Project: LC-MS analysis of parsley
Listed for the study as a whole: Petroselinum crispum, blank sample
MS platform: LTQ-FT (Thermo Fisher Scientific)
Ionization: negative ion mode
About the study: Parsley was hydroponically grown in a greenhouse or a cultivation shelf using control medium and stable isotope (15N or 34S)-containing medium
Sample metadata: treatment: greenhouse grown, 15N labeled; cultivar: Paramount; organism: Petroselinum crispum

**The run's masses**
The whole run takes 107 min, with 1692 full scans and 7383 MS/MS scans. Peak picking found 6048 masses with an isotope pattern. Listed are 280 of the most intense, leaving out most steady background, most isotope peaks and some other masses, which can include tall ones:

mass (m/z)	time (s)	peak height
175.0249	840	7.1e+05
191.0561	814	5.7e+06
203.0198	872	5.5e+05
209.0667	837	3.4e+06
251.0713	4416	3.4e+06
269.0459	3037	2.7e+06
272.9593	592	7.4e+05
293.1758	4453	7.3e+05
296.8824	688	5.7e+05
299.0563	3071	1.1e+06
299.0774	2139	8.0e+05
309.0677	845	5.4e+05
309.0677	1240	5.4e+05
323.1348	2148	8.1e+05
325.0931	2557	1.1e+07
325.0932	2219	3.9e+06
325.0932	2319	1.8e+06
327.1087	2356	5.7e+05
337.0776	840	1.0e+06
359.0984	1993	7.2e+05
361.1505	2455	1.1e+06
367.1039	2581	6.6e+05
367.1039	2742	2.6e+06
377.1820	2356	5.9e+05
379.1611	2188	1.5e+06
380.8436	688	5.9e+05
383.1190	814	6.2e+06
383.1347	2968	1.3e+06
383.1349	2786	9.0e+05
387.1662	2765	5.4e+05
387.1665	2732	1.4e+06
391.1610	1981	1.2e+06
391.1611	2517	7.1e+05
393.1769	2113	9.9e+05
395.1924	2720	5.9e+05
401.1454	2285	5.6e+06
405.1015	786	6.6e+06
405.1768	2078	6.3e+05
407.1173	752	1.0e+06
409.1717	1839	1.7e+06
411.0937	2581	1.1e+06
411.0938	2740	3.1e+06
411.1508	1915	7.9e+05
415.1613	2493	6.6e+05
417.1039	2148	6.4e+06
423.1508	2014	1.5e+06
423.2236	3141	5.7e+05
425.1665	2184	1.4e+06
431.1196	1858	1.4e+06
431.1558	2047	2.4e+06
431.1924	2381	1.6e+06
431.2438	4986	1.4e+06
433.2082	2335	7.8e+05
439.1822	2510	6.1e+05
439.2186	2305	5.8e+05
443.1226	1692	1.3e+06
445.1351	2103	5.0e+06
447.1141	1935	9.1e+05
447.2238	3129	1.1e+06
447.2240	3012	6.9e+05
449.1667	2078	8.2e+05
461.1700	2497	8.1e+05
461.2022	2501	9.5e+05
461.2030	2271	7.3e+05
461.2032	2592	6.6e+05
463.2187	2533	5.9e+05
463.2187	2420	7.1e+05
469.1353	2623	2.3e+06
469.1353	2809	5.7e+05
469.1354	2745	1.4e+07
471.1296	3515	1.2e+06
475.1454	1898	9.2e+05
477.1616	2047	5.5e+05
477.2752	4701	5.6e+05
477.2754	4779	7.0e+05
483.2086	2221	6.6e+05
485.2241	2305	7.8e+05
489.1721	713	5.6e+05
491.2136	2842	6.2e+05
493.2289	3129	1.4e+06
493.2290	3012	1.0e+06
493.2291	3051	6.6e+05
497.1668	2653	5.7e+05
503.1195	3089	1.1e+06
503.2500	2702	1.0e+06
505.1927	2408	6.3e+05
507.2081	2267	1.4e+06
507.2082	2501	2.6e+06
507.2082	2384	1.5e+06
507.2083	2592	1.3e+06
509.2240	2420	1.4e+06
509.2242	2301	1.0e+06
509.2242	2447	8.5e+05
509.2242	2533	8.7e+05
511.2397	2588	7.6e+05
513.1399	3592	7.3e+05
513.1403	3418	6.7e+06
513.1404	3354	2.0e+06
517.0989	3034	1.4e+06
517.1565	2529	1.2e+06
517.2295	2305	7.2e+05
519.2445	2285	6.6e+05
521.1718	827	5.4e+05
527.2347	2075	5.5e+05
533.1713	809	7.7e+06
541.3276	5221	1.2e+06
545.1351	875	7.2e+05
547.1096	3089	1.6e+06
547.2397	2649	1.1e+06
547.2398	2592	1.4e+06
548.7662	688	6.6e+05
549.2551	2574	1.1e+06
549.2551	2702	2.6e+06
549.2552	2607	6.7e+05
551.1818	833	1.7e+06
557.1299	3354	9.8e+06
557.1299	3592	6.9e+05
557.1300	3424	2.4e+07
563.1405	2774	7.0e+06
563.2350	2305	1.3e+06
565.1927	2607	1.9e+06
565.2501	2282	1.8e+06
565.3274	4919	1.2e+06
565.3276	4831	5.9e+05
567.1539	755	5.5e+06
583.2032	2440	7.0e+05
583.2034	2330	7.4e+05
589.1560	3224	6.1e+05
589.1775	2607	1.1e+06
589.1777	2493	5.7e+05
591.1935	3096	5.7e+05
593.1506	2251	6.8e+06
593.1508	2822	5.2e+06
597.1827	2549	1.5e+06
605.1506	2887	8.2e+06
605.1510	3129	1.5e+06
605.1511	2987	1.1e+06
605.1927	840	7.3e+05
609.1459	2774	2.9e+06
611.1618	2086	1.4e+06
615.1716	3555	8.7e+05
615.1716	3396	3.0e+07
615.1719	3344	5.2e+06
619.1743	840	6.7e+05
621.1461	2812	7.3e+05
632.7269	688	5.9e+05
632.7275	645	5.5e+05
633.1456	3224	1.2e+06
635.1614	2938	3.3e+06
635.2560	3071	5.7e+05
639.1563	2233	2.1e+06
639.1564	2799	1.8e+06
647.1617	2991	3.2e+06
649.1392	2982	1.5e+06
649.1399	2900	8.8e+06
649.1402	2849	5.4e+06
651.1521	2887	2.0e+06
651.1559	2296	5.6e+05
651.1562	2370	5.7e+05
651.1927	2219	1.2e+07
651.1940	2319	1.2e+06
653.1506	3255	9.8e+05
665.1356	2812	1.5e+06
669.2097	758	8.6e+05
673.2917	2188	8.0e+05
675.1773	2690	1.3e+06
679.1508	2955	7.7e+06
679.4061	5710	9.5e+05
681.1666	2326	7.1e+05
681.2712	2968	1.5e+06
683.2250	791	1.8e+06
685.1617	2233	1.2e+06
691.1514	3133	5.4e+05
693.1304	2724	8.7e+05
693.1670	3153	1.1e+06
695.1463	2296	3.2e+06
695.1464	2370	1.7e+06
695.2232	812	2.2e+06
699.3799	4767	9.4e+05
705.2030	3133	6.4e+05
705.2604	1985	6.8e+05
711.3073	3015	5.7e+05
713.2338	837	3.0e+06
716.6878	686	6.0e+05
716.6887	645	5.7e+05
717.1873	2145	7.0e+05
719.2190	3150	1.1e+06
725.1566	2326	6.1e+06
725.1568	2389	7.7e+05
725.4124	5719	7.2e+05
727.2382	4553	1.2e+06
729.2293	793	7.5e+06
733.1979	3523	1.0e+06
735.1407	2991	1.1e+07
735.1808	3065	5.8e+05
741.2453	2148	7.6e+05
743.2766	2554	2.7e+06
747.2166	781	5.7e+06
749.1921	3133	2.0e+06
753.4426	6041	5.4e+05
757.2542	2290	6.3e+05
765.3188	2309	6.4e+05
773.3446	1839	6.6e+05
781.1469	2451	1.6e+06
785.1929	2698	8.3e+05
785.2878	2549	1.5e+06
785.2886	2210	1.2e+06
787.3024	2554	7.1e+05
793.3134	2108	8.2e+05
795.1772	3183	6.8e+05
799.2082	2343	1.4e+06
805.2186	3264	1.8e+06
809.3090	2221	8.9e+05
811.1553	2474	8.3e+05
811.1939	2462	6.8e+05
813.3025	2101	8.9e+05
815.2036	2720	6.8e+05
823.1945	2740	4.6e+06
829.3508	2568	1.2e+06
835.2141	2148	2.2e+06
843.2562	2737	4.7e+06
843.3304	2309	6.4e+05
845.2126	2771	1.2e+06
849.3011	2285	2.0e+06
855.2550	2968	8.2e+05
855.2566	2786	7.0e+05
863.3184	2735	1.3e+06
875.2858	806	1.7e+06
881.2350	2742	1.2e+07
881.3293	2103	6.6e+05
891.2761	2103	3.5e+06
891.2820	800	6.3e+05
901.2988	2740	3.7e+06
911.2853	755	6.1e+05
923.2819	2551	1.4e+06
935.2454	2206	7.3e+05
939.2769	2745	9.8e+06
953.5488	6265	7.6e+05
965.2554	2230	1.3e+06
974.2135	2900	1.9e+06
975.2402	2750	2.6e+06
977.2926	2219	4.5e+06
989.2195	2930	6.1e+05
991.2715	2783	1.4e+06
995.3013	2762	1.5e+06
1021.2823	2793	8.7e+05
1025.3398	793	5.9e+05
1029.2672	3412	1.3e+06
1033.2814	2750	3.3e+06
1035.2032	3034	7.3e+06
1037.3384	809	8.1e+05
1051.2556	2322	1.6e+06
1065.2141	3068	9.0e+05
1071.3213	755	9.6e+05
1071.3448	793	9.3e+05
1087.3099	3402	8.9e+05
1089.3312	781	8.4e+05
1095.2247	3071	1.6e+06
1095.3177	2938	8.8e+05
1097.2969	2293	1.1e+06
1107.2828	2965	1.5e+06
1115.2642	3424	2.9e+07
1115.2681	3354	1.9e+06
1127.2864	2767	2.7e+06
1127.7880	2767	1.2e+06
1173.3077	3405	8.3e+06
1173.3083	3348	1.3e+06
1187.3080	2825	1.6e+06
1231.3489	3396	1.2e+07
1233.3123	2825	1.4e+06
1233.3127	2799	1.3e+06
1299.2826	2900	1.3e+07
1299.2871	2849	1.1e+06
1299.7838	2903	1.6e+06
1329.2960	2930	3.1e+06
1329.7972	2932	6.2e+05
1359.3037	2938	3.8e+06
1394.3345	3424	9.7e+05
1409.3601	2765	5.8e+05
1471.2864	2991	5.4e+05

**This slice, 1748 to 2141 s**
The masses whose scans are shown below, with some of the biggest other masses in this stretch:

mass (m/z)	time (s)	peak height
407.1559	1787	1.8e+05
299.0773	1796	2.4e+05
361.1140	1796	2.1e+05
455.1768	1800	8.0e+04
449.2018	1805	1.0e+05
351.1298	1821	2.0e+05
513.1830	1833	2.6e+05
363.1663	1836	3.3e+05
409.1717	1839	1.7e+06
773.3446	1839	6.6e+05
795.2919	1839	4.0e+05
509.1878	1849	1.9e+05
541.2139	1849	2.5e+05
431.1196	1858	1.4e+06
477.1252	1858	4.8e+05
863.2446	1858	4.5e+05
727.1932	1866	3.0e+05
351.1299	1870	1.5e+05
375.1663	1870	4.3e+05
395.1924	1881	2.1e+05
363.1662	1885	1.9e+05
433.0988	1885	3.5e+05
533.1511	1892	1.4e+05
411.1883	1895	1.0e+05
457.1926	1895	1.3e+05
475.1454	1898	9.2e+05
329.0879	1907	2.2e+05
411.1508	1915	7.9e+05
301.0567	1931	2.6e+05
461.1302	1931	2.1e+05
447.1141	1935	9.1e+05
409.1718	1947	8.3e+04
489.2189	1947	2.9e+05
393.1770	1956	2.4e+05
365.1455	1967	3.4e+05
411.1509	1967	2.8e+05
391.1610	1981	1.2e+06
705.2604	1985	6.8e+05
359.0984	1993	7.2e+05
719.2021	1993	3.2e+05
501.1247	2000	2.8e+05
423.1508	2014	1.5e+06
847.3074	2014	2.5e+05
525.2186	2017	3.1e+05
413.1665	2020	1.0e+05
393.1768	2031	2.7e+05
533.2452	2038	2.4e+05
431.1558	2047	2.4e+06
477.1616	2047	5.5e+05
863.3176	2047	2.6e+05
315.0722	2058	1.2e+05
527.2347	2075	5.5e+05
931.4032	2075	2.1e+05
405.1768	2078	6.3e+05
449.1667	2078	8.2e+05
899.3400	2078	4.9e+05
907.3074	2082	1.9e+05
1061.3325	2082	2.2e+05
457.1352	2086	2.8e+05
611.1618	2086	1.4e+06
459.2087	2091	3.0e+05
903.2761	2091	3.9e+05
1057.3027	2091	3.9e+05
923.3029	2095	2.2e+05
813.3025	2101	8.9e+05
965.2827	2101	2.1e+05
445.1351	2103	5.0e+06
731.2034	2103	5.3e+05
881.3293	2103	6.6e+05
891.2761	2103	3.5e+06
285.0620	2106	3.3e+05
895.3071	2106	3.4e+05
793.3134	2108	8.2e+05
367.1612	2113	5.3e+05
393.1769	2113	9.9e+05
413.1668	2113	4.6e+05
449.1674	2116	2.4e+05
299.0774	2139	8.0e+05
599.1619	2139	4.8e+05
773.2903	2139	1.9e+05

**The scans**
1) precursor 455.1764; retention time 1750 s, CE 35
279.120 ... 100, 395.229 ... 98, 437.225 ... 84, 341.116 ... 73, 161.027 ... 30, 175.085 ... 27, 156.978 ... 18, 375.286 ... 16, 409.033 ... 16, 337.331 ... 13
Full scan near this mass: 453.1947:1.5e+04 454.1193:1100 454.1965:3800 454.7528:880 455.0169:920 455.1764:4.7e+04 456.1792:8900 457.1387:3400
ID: Tentative composition C18H31O13-. Another ion of the same compound would help confirm this. Much of the strong signal is not assigned to this ion.

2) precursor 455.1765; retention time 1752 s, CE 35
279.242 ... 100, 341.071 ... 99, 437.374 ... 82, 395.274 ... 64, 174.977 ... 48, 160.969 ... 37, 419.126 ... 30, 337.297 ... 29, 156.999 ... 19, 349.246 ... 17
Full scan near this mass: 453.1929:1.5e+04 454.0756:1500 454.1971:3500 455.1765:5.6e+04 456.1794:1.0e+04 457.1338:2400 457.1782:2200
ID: Tentative composition C18H31O13-. Another ion of the same compound would help confirm this. Much of the strong signal is not assigned to this ion.

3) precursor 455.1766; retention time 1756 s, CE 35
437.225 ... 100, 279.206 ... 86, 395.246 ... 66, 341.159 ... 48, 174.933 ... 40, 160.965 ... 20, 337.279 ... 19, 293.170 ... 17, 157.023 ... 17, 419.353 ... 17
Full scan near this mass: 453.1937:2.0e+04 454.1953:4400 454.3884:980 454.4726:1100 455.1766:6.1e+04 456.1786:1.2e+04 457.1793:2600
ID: Tentative composition C18H31O13-. Another ion of the same compound would help confirm this. Much of the strong signal is not assigned to this ion.

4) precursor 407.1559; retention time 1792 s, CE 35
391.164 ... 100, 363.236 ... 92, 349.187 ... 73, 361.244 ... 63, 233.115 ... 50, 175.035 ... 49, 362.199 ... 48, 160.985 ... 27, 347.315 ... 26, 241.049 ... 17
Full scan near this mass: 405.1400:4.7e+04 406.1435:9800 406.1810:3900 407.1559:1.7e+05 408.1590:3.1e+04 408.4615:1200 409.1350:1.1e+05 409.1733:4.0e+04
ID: Tentative composition C17H27O11-. A better scan would help confirm this. Much of the strong signal is not assigned to this ion.

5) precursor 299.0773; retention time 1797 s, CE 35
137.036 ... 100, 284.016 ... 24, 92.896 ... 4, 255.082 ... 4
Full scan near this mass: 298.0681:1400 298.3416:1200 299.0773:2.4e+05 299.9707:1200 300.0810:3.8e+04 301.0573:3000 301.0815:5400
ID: Tentative composition C13H15O8-. A better scan would help confirm this. Much of the strong signal is not assigned to this ion.

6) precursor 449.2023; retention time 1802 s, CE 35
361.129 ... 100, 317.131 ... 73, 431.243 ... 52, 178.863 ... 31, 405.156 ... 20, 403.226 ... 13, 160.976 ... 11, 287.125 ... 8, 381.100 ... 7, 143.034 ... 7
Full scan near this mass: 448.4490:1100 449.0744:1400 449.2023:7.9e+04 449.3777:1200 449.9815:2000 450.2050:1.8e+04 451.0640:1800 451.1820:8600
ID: Tentative composition C20H33O11-. A better scan would help confirm this. Much of the strong signal is not assigned to this ion.

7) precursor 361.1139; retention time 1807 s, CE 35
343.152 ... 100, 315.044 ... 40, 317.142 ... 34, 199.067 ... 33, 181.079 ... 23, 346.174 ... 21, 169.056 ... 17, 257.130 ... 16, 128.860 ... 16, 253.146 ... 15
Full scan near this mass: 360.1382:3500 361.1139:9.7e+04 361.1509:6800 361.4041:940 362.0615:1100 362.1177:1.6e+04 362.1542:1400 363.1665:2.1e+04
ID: Tentative composition C15H21O10-. Much of the strong signal is not assigned to this ion.

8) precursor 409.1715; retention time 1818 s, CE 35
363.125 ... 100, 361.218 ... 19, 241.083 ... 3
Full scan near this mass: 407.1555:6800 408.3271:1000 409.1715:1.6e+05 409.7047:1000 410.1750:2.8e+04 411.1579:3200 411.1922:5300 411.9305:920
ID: Tentative composition C17H29O11-. A better scan would help confirm this. Much of the strong signal is not assigned to this ion.

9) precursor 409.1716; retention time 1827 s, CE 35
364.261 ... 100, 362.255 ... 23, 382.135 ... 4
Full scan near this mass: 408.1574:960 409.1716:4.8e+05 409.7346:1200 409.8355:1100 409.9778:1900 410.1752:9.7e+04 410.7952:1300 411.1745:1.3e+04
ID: Tentative composition C17H29O11-. A better scan would help confirm this. Much of the strong signal is not assigned to this ion.

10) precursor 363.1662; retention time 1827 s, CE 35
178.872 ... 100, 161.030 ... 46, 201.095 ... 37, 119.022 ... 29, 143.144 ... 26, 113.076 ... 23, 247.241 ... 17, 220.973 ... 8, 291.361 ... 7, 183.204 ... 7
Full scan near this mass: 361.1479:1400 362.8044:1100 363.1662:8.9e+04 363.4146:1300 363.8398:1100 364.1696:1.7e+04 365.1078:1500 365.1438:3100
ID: Tentative composition C16H27O9-. Another ion of the same compound would help confirm this. Much of the strong signal is not assigned to this ion.

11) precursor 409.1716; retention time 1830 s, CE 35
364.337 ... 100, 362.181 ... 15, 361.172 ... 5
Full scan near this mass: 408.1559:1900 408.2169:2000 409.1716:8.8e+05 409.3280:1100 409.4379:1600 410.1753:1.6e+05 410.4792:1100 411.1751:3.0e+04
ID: Tentative composition C17H29O11-. A better scan would help confirm this. Much of the strong signal is not assigned to this ion.

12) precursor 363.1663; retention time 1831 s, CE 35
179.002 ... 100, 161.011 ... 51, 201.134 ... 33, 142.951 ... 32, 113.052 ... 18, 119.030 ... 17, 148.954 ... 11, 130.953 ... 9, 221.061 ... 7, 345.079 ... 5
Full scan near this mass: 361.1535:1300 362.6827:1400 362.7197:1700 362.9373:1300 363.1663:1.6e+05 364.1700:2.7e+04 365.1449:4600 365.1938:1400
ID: Tentative composition C16H27O9-. Another ion of the same compound would help confirm this. Much of the strong signal is not assigned to this ion.

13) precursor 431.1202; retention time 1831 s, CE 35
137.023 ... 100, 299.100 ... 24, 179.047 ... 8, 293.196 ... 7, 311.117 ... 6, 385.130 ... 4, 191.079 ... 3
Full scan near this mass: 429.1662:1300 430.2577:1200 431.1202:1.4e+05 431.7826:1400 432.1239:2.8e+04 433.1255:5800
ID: Ranked ion formulas (unconfirmed): C19H19N4O8-, score 0.72. If C19H19N4O8-: peaks explained: 299.100 C11H15N4O6-, 179.047 C8H7N2O3-. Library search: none.

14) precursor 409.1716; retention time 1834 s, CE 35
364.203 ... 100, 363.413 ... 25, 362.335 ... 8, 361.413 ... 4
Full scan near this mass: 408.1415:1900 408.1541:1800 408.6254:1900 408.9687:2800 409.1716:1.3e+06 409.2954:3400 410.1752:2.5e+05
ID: Tentative composition C17H29O11-. A better scan would help confirm this. Much of the strong signal is not assigned to this ion.

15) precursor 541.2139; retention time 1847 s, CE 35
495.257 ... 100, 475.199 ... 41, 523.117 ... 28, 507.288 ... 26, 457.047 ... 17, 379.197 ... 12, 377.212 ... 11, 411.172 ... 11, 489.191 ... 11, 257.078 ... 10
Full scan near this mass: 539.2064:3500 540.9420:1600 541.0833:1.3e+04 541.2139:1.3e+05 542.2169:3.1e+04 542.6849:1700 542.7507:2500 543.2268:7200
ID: Tentative composition C22H37O15-. A better scan would help confirm this. Much of the strong signal is not assigned to this ion.

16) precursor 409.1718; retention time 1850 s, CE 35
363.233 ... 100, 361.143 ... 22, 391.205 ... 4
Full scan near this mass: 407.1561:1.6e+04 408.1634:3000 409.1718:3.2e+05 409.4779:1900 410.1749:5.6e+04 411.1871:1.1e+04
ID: Tentative composition C17H29O11-. A better scan would help confirm this. Much of the strong signal is not assigned to this ion.

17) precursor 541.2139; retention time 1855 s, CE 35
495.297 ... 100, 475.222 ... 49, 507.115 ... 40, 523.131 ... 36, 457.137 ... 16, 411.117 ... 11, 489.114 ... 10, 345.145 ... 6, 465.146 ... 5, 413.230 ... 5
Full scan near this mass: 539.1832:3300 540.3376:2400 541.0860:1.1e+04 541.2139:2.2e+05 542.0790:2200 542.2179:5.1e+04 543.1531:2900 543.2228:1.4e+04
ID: Tentative composition C22H37O15-. A better scan would help confirm this. Much of the strong signal is not assigned to this ion.

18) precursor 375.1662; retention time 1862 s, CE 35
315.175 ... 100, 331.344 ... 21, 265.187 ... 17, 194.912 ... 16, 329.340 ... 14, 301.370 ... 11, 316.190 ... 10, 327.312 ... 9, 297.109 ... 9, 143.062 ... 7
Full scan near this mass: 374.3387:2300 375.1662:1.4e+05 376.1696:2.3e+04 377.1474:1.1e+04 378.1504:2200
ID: Tentative composition C17H27O9-. A better scan would help confirm this. Much of the strong signal is not assigned to this ion.

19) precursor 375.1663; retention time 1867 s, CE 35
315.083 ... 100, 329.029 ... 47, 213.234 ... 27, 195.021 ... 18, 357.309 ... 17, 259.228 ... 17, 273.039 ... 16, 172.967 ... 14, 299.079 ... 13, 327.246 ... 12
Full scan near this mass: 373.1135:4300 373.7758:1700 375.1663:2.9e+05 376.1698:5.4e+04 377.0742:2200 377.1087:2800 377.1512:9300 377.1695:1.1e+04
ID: Tentative composition C17H27O9-. A better scan would help confirm this. Much of the strong signal is not assigned to this ion.

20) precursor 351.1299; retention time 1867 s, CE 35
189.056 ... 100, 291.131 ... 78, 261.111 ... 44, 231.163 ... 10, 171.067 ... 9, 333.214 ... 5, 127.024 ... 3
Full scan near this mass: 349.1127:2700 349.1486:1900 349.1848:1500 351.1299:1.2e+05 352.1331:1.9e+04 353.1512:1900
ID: Ranked ion formulas (unconfirmed): C15H19N4O6-, score 0.09. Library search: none.

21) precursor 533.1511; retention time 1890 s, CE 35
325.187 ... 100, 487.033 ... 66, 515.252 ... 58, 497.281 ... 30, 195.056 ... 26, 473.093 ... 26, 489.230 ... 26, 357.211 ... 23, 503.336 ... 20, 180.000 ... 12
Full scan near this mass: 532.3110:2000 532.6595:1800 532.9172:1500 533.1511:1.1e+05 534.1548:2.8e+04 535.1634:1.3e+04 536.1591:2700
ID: Tentative composition C22H29O15-. A better scan would help confirm this. Much of the strong signal is not assigned to this ion.

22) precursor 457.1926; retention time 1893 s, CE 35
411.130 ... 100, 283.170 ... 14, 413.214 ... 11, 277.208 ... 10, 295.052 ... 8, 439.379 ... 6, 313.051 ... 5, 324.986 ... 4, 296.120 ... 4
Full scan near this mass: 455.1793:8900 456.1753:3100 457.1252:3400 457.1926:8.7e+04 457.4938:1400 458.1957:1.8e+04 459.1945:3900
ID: Tentative composition C18H33O13-. Another ion of the same compound would help confirm this. Much of the strong signal is not assigned to this ion.

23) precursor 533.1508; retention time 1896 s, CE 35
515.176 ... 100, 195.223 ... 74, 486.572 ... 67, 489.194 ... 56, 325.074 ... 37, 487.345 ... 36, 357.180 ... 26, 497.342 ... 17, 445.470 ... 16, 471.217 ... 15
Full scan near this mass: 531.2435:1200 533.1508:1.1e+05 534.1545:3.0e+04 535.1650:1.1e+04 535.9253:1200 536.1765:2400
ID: Tentative composition C22H29O15-. A better scan would help confirm this. Much of the strong signal is not assigned to this ion.

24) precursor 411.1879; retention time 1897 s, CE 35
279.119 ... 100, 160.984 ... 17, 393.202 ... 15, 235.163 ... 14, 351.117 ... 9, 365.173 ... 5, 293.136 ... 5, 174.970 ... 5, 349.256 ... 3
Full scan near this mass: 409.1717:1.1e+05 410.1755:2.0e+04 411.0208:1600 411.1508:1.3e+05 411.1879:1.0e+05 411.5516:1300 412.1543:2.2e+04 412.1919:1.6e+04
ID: Tentative composition C17H31O11-. A better scan would help confirm this. Much of the strong signal is not assigned to this ion. The spectrum may be mixed.

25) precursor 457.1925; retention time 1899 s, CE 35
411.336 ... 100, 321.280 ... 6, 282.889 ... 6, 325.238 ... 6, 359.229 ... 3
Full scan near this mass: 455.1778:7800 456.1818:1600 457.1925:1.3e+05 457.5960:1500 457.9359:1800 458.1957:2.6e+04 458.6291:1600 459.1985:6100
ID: Tentative composition C18H33O13-. Another ion of the same compound would help confirm this. Much of the strong signal is not assigned to this ion.

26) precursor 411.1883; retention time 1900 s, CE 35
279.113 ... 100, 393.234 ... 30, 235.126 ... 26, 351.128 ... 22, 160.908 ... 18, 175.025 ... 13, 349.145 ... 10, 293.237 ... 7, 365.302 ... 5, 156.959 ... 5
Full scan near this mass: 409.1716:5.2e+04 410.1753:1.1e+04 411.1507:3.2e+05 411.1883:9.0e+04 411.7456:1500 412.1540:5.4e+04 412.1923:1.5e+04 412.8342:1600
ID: Tentative composition C17H31O11-. A better scan would help confirm this. Much of the strong signal is not assigned to this ion. The spectrum may be mixed.

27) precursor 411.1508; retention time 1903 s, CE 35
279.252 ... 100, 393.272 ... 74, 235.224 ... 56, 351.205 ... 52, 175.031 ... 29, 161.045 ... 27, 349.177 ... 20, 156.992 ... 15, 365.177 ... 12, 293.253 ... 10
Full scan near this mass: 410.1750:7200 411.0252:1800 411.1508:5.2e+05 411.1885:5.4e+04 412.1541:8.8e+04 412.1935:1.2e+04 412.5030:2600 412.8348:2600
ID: Tentative composition C16H27O12-. A better scan would help confirm this. Much of the strong signal is not assigned to this ion.

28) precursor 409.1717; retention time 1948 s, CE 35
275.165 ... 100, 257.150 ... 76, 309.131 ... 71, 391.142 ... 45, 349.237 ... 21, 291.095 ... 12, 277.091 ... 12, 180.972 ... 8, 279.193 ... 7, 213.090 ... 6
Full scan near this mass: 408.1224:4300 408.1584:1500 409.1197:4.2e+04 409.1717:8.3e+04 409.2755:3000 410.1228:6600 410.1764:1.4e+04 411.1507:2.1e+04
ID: Tentative composition C17H29O11-. Another ion of the same compound would help confirm this. Much of the strong signal is not assigned to this ion.

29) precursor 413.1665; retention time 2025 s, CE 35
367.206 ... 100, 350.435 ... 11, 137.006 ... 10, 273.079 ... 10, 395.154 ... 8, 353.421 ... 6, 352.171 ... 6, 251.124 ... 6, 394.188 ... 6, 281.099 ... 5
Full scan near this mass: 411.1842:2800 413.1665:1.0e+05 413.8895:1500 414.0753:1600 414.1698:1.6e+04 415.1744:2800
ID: Tentative composition C16H29O12-. Much of the strong signal is not assigned to this ion.

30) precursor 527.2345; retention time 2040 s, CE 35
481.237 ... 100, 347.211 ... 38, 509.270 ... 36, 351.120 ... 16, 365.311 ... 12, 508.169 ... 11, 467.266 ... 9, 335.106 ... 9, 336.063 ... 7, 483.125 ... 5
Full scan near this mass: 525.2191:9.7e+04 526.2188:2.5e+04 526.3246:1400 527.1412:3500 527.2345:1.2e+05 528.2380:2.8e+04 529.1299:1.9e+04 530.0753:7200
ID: Tentative composition C22H39O14-.

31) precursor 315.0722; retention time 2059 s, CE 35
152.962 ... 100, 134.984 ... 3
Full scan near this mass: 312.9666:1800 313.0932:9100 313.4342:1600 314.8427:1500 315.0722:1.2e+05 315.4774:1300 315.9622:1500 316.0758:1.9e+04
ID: Tentative composition C15H12FN4OS-. A better scan would help confirm this. Much of the strong signal is not assigned to this ion.

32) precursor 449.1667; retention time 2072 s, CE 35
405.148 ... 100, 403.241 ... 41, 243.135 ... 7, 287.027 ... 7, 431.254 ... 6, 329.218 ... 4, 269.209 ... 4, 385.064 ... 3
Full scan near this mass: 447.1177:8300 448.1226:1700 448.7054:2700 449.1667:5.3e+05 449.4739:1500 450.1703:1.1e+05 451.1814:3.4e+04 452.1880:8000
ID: Tentative composition C19H29O12-. A better scan would help confirm this. Much of the strong signal is not assigned to this ion.

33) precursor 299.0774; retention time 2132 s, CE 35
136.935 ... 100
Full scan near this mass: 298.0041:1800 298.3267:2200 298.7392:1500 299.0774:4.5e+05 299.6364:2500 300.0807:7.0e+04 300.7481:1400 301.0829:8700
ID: Tentative composition C13H15O8-. May be an in-source fragment. Much of the strong signal is not assigned to this ion.

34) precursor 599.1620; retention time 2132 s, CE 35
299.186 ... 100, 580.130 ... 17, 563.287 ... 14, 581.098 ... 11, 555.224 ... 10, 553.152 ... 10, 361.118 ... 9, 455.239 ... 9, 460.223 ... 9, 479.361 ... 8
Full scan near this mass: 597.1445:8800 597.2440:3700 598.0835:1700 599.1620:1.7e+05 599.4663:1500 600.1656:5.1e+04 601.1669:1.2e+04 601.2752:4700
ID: Tentative composition C26H31O16-.

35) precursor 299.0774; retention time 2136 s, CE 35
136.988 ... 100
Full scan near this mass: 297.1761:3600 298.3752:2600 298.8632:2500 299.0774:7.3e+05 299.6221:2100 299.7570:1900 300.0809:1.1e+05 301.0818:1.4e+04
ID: Tentative composition C13H15O8-. May be an in-source fragment.

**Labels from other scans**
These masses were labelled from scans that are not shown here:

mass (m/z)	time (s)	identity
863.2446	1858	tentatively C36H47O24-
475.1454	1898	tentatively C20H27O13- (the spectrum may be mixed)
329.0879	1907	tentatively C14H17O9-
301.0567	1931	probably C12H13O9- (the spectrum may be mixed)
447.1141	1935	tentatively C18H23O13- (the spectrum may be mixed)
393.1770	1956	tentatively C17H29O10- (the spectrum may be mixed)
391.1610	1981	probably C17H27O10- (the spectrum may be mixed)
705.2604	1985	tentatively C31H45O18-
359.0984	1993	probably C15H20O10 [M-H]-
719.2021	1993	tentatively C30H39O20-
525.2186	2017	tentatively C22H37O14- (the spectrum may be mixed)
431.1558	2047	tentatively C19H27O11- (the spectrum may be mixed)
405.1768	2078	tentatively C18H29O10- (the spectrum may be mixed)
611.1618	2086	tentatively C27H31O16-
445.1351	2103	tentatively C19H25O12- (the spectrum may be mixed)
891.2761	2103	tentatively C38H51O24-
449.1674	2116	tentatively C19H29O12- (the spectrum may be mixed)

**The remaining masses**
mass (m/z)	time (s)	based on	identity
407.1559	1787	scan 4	tentatively C17H27O11- (the spectrum may be mixed)
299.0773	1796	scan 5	tentatively C13H15O8- (the spectrum may be mixed)
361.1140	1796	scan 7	tentatively C15H21O10- (the spectrum may be mixed)
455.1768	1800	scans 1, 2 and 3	tentatively C18H31O13- (the spectrum may be mixed)
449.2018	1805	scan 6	tentatively C20H33O11- (the spectrum may be mixed)
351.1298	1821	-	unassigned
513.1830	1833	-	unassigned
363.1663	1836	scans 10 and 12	tentatively C16H27O9- (the spectrum may be mixed)
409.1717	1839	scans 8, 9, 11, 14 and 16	tentatively C17H29O11- (the spectrum may be mixed)
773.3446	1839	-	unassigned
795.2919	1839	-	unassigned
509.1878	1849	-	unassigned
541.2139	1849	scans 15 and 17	tentatively C22H37O15- (the spectrum may be mixed)
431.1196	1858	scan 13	unassigned
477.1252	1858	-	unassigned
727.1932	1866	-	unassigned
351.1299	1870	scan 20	unassigned
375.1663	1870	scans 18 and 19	tentatively C17H27O9- (the spectrum may be mixed)
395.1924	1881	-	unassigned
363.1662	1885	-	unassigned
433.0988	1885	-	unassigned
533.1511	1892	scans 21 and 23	tentatively C22H29O15- (the spectrum may be mixed)
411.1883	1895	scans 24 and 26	tentatively C17H31O11- (the spectrum may be mixed)
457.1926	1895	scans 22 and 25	tentatively C18H33O13- (the spectrum may be mixed)
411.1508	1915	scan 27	tentatively C16H27O12- (the spectrum may be mixed)
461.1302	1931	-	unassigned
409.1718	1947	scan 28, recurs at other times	tentatively C17H29O11- (the spectrum may be mixed) (perhaps background, or a peak's tail)
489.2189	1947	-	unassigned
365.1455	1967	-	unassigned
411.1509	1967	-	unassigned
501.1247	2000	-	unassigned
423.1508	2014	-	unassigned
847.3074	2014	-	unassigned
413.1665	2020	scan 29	tentatively C16H29O12- (the spectrum may be mixed)
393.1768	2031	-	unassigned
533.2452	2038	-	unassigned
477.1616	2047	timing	probably [M+HCOO]- of the molecule that gives 431.1558 (tentatively C19H28O11)
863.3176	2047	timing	probably [2M-H]- of the molecule that gives 431.1558 (tentatively C19H28O11)
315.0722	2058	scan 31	tentatively C15H12FN4OS- (the spectrum may be mixed)
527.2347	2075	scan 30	tentatively C22H39O14-
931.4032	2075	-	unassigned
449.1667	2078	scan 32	tentatively C19H29O12- (the spectrum may be mixed)
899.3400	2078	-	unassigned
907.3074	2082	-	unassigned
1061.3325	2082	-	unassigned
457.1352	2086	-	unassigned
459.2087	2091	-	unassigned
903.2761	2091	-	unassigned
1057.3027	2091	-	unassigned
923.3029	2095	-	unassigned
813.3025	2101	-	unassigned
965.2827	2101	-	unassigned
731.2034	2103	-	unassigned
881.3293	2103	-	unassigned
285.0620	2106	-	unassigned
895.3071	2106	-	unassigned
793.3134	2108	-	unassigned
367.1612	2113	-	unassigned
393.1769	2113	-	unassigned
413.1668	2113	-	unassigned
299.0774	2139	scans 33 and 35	tentatively C13H15O8- (the spectrum may be mixed)
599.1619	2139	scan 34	tentatively C26H31O16-
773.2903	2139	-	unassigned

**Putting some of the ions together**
- At 2047 s, 3 masses probably come from one molecule, C19H28O11: 431.1558 [M-H]-, 477.1616 [M+HCOO]- and 863.3176 [2M-H]-.